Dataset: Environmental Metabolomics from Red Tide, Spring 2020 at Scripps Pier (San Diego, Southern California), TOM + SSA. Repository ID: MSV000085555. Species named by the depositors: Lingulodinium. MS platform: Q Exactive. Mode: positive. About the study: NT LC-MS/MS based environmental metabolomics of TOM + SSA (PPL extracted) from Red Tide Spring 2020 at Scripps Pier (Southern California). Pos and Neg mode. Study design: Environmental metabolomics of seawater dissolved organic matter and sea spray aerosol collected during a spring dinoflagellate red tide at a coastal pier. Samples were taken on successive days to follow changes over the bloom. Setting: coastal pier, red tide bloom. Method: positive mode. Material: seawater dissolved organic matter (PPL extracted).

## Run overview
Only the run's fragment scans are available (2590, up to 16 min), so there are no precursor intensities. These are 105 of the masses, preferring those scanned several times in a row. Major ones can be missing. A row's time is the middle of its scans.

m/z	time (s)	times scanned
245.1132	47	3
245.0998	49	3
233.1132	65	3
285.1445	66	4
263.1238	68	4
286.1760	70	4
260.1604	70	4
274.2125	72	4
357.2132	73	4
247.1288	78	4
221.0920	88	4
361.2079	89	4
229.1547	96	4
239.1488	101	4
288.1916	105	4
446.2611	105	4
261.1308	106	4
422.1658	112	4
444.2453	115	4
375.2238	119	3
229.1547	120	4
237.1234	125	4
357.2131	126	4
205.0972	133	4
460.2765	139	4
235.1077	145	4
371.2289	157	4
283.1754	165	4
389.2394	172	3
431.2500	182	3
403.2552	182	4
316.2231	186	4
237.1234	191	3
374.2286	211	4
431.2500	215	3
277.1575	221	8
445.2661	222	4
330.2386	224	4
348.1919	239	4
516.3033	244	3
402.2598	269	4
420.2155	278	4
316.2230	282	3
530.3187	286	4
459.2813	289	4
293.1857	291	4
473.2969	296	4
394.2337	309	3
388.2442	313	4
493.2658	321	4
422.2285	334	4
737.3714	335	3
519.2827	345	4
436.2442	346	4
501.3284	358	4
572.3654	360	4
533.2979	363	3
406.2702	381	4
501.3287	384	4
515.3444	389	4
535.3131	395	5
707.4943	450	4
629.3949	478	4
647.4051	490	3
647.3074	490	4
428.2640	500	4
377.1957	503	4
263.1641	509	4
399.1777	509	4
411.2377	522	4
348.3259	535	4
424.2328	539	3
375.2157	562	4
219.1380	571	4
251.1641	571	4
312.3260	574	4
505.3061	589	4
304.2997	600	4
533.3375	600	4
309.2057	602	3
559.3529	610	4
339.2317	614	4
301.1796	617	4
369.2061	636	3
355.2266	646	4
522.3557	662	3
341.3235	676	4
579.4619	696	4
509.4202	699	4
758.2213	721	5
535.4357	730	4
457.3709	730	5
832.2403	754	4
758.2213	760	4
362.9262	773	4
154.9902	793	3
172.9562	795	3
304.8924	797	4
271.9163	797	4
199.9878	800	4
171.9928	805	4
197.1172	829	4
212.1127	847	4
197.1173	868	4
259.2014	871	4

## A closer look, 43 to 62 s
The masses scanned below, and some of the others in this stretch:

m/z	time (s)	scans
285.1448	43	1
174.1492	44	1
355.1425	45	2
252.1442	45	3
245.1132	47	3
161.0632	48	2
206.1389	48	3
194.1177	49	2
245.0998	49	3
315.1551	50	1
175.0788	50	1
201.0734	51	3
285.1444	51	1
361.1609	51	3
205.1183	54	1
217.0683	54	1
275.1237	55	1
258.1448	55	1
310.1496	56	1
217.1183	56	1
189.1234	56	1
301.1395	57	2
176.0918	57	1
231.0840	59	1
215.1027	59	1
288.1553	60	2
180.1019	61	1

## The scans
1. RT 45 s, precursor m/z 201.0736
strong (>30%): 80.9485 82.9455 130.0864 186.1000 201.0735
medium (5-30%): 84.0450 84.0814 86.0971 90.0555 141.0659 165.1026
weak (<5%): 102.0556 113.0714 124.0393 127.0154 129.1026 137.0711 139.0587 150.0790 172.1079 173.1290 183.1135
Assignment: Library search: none. Formula: undetermined. Fragments with one fitting formula: 141.0659 C6H9N2O2+.

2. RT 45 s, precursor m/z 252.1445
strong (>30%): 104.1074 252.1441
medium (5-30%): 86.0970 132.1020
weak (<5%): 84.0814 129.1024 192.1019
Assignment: Likely formula C10H22NO6 ([M]+, ion C10H22NO6+).
Candidates for C10H22NO6 [M]+, with the chance of each:
  C[N+](C)(C)CCOC(=O)C(O)C(O)C(O)CO (in silico), p=0.20
  not listed, p=0.80
Assigned peaks:
  84.0814 C5H10N+
  86.0970 C5H12N+
  104.1074 C5H14NO+
  132.1020 C6H14NO2+
  252.1441 precursor

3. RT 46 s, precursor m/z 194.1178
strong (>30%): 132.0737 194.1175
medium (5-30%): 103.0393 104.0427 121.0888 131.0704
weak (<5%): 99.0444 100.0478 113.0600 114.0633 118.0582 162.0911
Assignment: Ion formula probably C11H16NO2+.

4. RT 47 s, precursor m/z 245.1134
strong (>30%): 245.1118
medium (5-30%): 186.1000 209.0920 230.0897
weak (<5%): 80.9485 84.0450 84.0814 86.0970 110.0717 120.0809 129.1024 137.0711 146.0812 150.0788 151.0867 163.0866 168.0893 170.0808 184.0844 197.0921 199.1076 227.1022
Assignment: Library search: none. Formula: undetermined. Neutral losses: 2 H2O to 209.0920. Fragments with one fitting formula: 151.0867 C8H11N2O+, 137.0711 C7H9N2O+.

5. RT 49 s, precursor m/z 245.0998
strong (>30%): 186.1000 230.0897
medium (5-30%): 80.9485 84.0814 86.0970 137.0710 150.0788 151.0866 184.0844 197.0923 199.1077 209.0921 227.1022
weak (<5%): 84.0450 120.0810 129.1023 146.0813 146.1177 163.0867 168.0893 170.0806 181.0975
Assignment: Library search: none. Formula: undetermined. Fragments with one fitting formula: 151.0866 C8H11N2O+, 137.0710 C7H9N2O+.

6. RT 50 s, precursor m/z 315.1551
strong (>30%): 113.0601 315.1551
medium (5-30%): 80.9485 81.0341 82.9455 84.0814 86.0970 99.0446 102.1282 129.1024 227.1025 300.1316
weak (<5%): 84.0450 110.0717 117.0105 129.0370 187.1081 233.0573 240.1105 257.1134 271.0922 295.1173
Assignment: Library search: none. Formula: undetermined. Fragments with one fitting formula: 113.0601 C6H9O2+, 110.0717 C5H8N3+, 102.1282 C6H16N+, 99.0446 C5H7O2+.

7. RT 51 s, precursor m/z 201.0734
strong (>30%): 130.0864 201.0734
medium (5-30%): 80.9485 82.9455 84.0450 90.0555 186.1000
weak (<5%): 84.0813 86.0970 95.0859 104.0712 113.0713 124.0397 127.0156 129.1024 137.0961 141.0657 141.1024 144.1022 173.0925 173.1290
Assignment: Ion formula probably C7H14NaO5+. This spectrum alone may not be enough to confirm it.

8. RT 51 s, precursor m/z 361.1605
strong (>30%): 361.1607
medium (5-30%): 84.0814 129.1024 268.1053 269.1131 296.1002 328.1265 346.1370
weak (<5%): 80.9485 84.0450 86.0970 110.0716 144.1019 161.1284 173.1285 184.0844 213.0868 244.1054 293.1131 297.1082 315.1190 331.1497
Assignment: Likely formula C15H24N2O8 ([M+H]+, ion C15H25N2O8+). Class: Carboxylic acids and derivatives.
Assigned peaks:
  84.0450 C4H6NO+
  84.0814 C5H10N+
  86.0970 C5H12N+
  144.1019 C7H14NO2+
  161.1284 C7H17N2O2+
  173.1285 C8H17N2O2+
  184.0844 C8H12N2O3+•
  213.0868 C9H13N2O4+
  244.1054 C10H16N2O5+•
  268.1053 C12H16N2O5+•
  269.1131 C12H17N2O5+ (C3H8O3 lost)
  293.1131 C14H17N2O5+
  296.1002 C13H16N2O6+•
  297.1082 C13H17N2O6+
  315.1190 C13H19N2O7+ (C2H6O lost)
  328.1265 C14H20N2O7+•
  331.1497 C14H23N2O7+ (CH2O lost)
  346.1370 C14H22N2O8+•
  361.1607 precursor

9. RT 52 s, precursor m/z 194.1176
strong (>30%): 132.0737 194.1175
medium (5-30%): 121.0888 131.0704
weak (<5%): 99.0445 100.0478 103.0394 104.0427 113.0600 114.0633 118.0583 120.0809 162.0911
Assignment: Ion formula probably C11H16NO2+.

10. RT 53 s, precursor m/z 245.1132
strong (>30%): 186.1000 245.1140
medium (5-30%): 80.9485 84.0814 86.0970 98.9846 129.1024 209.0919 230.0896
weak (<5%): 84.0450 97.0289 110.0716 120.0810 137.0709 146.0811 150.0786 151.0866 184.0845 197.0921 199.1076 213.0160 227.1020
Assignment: [M+H]+ of C10H16N2O5, probably palythine, COC1C(=N)CC(O)(CO)CC1=NCC(=O)O. Class: Carboxylic acids and derivatives.
Candidates for C10H16N2O5 [M+H]+, with the chance of each:
  palythine, COC1C(=N)CC(O)(CO)CC1=NCC(=O)O, p=0.81
  not listed, p=0.19
Assigned peaks:
  84.0450 C4H6NO+
  84.0814 C5H10N+
  86.0970 C5H12N+
  97.0289 C5H5O2+
  137.0709 C7H9N2O+
  146.0811 C6H12NO3+ (C4H5NO2 lost)
  151.0866 C8H11N2O+ (C2H6O4 lost)
  197.0921 C9H13N2O3+ (CH4O2 lost)
  199.1076 C9H15N2O3+ (CH2O2 lost)
  209.0919 C10H13N2O3+ (2 H2O lost)
  227.1020 C10H15N2O4+ (H2O lost)
  230.0896 C9H14N2O5+•
  245.1140 precursor

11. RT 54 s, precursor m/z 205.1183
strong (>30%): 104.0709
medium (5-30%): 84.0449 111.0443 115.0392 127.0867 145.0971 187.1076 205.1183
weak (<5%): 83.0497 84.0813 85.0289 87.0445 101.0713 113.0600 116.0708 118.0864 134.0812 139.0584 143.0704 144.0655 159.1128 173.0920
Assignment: Likely formula C8H16N2O4 ([M+H]+, ion C8H17N2O4+). Class: Carboxylic acids and derivatives.
Candidates for C8H16N2O4 [M+H]+, with the chance of each:
  COC(=O)C(C)NC(=O)C(N)C(C)O (in silico), p=0.17
  not listed, p=0.83
Assigned peaks:
  84.0449 C4H6NO+
  104.0709 C4H10NO2+
  111.0443 C6H7O2+
  115.0392 C5H7O3+ (C3H10N2O lost)
  118.0864 C5H12NO2+ (C3H5NO2 lost)
  127.0867 C6H11N2O+ (C2H6O3 lost)
  134.0812 C5H12NO3+ (C3H5NO lost)
  145.0971 C6H13N2O2+ (C2H4O2 lost)
  159.1128 C7H15N2O2+ (CH2O2 lost)
  187.1076 C8H15N2O3+ (H2O lost)
  205.1183 precursor

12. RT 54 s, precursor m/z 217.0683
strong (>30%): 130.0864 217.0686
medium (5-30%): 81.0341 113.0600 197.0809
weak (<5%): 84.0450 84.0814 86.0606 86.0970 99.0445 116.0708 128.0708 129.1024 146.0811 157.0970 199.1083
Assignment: Ion formula probably C7H14NaO6+. This scan alone may not settle the call.

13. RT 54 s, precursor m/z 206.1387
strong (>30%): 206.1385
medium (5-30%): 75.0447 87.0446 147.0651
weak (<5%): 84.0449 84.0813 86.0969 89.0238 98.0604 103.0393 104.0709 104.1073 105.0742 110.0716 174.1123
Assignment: Ion formula C9H20NO4+; adduct and structure open.
Assigned peaks:
  75.0447 C3H7O2+
  84.0813 C5H10N+
  87.0446 C4H7O2+
  89.0238 C3H5O3+
  98.0604 C5H8NO+
  103.0393 C4H7O3+
  104.0709 C4H10NO2+
  104.1073 C5H14NO+
  147.0651 C6H11O4+ (C3H9N lost)
  174.1123 C8H16NO3+ (CH4O lost)
  206.1385 precursor

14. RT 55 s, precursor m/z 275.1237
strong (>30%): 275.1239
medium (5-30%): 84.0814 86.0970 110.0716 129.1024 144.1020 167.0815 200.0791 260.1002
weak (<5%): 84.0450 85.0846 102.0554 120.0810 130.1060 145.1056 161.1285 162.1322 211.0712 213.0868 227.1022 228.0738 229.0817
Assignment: Likely formula C11H18N2O6 ([M+H]+, ion C11H19N2O6+). Class: Carboxylic acids and derivatives.
Assigned peaks:
  84.0450 C4H6NO+
  84.0814 C5H10N+
  86.0970 C5H12N+
  102.0554 C4H8NO2+
  144.1020 C7H14NO2+
  161.1285 C7H17N2O2+
  167.0815 C8H11N2O2+
  200.0791 C8H12N2O4+•
  211.0712 C9H11N2O4+
  213.0868 C9H13N2O4+ (C2H6O2 lost)
  227.1022 C10H15N2O4+ (CH4O2 lost)
  228.0738 C9H12N2O5+•
  229.0817 C9H13N2O5+ (C2H6O lost)
  260.1002 C10H16N2O6+•
  275.1239 precursor

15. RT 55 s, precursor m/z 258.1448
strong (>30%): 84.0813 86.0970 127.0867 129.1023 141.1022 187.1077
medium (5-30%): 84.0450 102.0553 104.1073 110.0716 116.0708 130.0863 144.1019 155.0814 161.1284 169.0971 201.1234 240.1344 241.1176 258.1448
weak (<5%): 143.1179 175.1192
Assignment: Likely formula C11H19N3O4 ([M+H]+, ion C11H20N3O4+).
Assigned peaks:
  84.0450 C4H6NO+
  84.0813 C5H10N+
  86.0970 C5H12N+
  102.0553 C4H8NO2+
  104.1073 C5H14NO+
  110.0716 C5H8N3+
  116.0708 C5H10NO2+
  127.0867 C6H11N2O+
  130.0863 C6H12NO2+
  141.1022 C7H13N2O+
  143.1179 C7H15N2O+
  144.1019 C7H14NO2+
  155.0814 C7H11N2O2+
  161.1284 C7H17N2O2+ (C4H3NO2 lost)
  169.0971 C8H13N2O2+ (C3H7NO2 lost)
  187.1077 C8H15N2O3+ (C3H5NO lost)
  201.1234 C9H17N2O3+ (C2H3NO lost)
  240.1344 C11H18N3O3+ (H2O lost)
  241.1176 C11H17N2O4+ (NH3 lost)
  258.1448 precursor

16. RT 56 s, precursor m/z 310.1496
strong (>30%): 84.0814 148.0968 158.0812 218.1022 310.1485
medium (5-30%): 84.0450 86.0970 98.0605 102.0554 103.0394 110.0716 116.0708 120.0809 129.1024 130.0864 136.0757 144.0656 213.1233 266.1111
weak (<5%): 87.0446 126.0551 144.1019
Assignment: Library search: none. Formula: undetermined. Neutral losses: C6H10O5 to 148.0968, C6H12O6 to 130.0864. Fragments with one fitting formula: 158.0812 C7H12NO3+, 148.0968 C6H14NO3+, 144.0656 C6H10NO3+, 130.0864 C6H12NO2+, 116.0708 C5H10NO2+, 110.0716 C5H8N3+, 103.0394 C4H7O3+, 102.0554 C4H8NO2+, 98.0605 C5H8NO+.

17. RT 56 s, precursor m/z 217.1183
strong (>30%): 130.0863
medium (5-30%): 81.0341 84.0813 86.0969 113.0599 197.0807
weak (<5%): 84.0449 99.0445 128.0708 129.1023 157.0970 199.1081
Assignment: Ion formula C9H17N2O4+; adduct and structure open. Class: Carboxylic acids and derivatives.
Assigned peaks:
  81.0341 C5H5O+
  84.0813 C5H10N+
  86.0969 C5H12N+
  113.0599 C6H9O2+
  130.0863 C6H12NO2+ (C3H5NO2 lost)

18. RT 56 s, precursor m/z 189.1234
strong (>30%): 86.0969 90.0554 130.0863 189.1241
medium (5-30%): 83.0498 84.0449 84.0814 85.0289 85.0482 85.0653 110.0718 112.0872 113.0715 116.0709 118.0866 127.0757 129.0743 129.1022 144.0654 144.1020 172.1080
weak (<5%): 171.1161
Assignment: Likely formula C8H16N2O3 ([M+H]+, ion C8H17N2O3+).
Assigned peaks:
  83.0498 C5H7O+
  84.0449 C4H6NO+
  84.0814 C5H10N+
  85.0289 C4H5O2+
  85.0653 C5H9O+
  86.0969 C5H12N+
  90.0554 C3H8NO2+ (C5H9NO lost)
  113.0715 C5H9N2O+ (C3H8O2 lost)
  116.0709 C5H10NO2+ (C3H7NO lost)
  118.0866 C5H12NO2+ (C3H5NO lost)
  127.0757 C7H11O2+ (CH6N2O lost)
  130.0863 C6H12NO2+ (C2H5NO lost)
  144.0654 C6H10NO3+ (C2H7N lost)
  144.1020 C7H14NO2+ (CH3NO lost)
  189.1241 precursor

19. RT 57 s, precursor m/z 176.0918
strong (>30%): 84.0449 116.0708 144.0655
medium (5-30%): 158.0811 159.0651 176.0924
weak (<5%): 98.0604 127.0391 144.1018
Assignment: Ion formula C7H14NO4+; adduct and structure open. Class: Carboxylic acids and derivatives.
Assigned peaks:
  84.0449 C4H6NO+ (C3H8O3 lost)
  98.0604 C5H8NO+ (C2H6O3 lost)
  116.0708 C5H10NO2+ (C2H4O2 lost)
  144.0655 C6H10NO3+ (CH4O lost)
  158.0811 C7H12NO3+ (H2O lost)
  159.0651 C7H11O4+ (NH3 lost)
  176.0924 precursor

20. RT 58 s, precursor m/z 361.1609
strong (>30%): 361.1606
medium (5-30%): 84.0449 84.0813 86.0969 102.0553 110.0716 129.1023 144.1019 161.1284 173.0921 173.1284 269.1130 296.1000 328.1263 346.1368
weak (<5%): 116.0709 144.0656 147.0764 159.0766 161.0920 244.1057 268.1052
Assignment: Likely formula C15H24N2O8 ([M+H]+, ion C15H25N2O8+). Class: Carboxylic acids and derivatives.
Assigned peaks:
  84.0449 C4H6NO+
  84.0813 C5H10N+
  86.0969 C5H12N+
  102.0553 C4H8NO2+
  116.0709 C5H10NO2+
  144.0656 C6H10NO3+
  144.1019 C7H14NO2+
  147.0764 C5H11N2O3+
  159.0766 C6H11N2O3+
  161.0920 C6H13N2O3+
  161.1284 C7H17N2O2+
  173.0921 C7H13N2O3+
  173.1284 C8H17N2O2+
  244.1057 C10H16N2O5+•
  268.1052 C12H16N2O5+•
  269.1130 C12H17N2O5+ (C3H8O3 lost)
  296.1000 C13H16N2O6+•
  328.1263 C14H20N2O7+•
  346.1368 C14H22N2O8+•
  361.1606 precursor

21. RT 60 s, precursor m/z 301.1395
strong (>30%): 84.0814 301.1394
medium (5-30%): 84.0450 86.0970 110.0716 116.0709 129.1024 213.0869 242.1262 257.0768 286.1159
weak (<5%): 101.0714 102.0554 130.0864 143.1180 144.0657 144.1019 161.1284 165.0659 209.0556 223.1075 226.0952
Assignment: Likely formula C13H20N2O6 ([M+H]+, ion C13H21N2O6+).
Assigned peaks:
  84.0450 C4H6NO+
  84.0814 C5H10N+
  86.0970 C5H12N+
  101.0714 C4H9N2O+
  102.0554 C4H8NO2+
  116.0709 C5H10NO2+
  130.0864 C6H12NO2+
  143.1180 C7H15N2O+
  144.0657 C6H10NO3+
  144.1019 C7H14NO2+
  161.1284 C7H17N2O2+
  165.0659 C8H9N2O2+
  213.0869 C9H13N2O4+ (C4H8O2 lost)
  223.1075 C11H15N2O3+ (C2H6O3 lost)
  242.1262 C11H18N2O4+•
  257.0768 C10H13N2O6+ (C3H8 lost)
  286.1159 C12H18N2O6+•
  301.1394 precursor

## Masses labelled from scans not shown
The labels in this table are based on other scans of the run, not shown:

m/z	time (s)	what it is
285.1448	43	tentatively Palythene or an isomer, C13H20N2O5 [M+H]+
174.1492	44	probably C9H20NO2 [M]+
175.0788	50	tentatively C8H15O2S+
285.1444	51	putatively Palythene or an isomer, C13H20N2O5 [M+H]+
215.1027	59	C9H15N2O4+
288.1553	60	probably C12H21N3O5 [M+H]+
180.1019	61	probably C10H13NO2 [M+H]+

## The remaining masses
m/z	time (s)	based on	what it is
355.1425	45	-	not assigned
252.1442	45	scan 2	probably C10H22NO6 [M]+
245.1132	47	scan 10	likely palythine, C10H16N2O5 [M+H]+
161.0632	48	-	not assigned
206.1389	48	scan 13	C9H20NO4+
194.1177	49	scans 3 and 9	tentatively C11H16NO2+
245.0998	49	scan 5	not assigned
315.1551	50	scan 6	not assigned
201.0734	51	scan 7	tentatively C7H14NaO5+
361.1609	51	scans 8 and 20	probably C15H24N2O8 [M+H]+
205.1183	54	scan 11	probably C8H16N2O4 [M+H]+
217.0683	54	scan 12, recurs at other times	tentatively C7H14NaO6+ (perhaps background, or a peak's tail)
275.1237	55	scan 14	probably C11H18N2O6 [M+H]+
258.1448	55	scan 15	probably C11H19N3O4 [M+H]+
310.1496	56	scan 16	not assigned
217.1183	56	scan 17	C9H17N2O4+
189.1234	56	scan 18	probably C8H16N2O3 [M+H]+
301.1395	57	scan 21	probably C13H20N2O6 [M+H]+
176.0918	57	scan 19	C7H14NO4+
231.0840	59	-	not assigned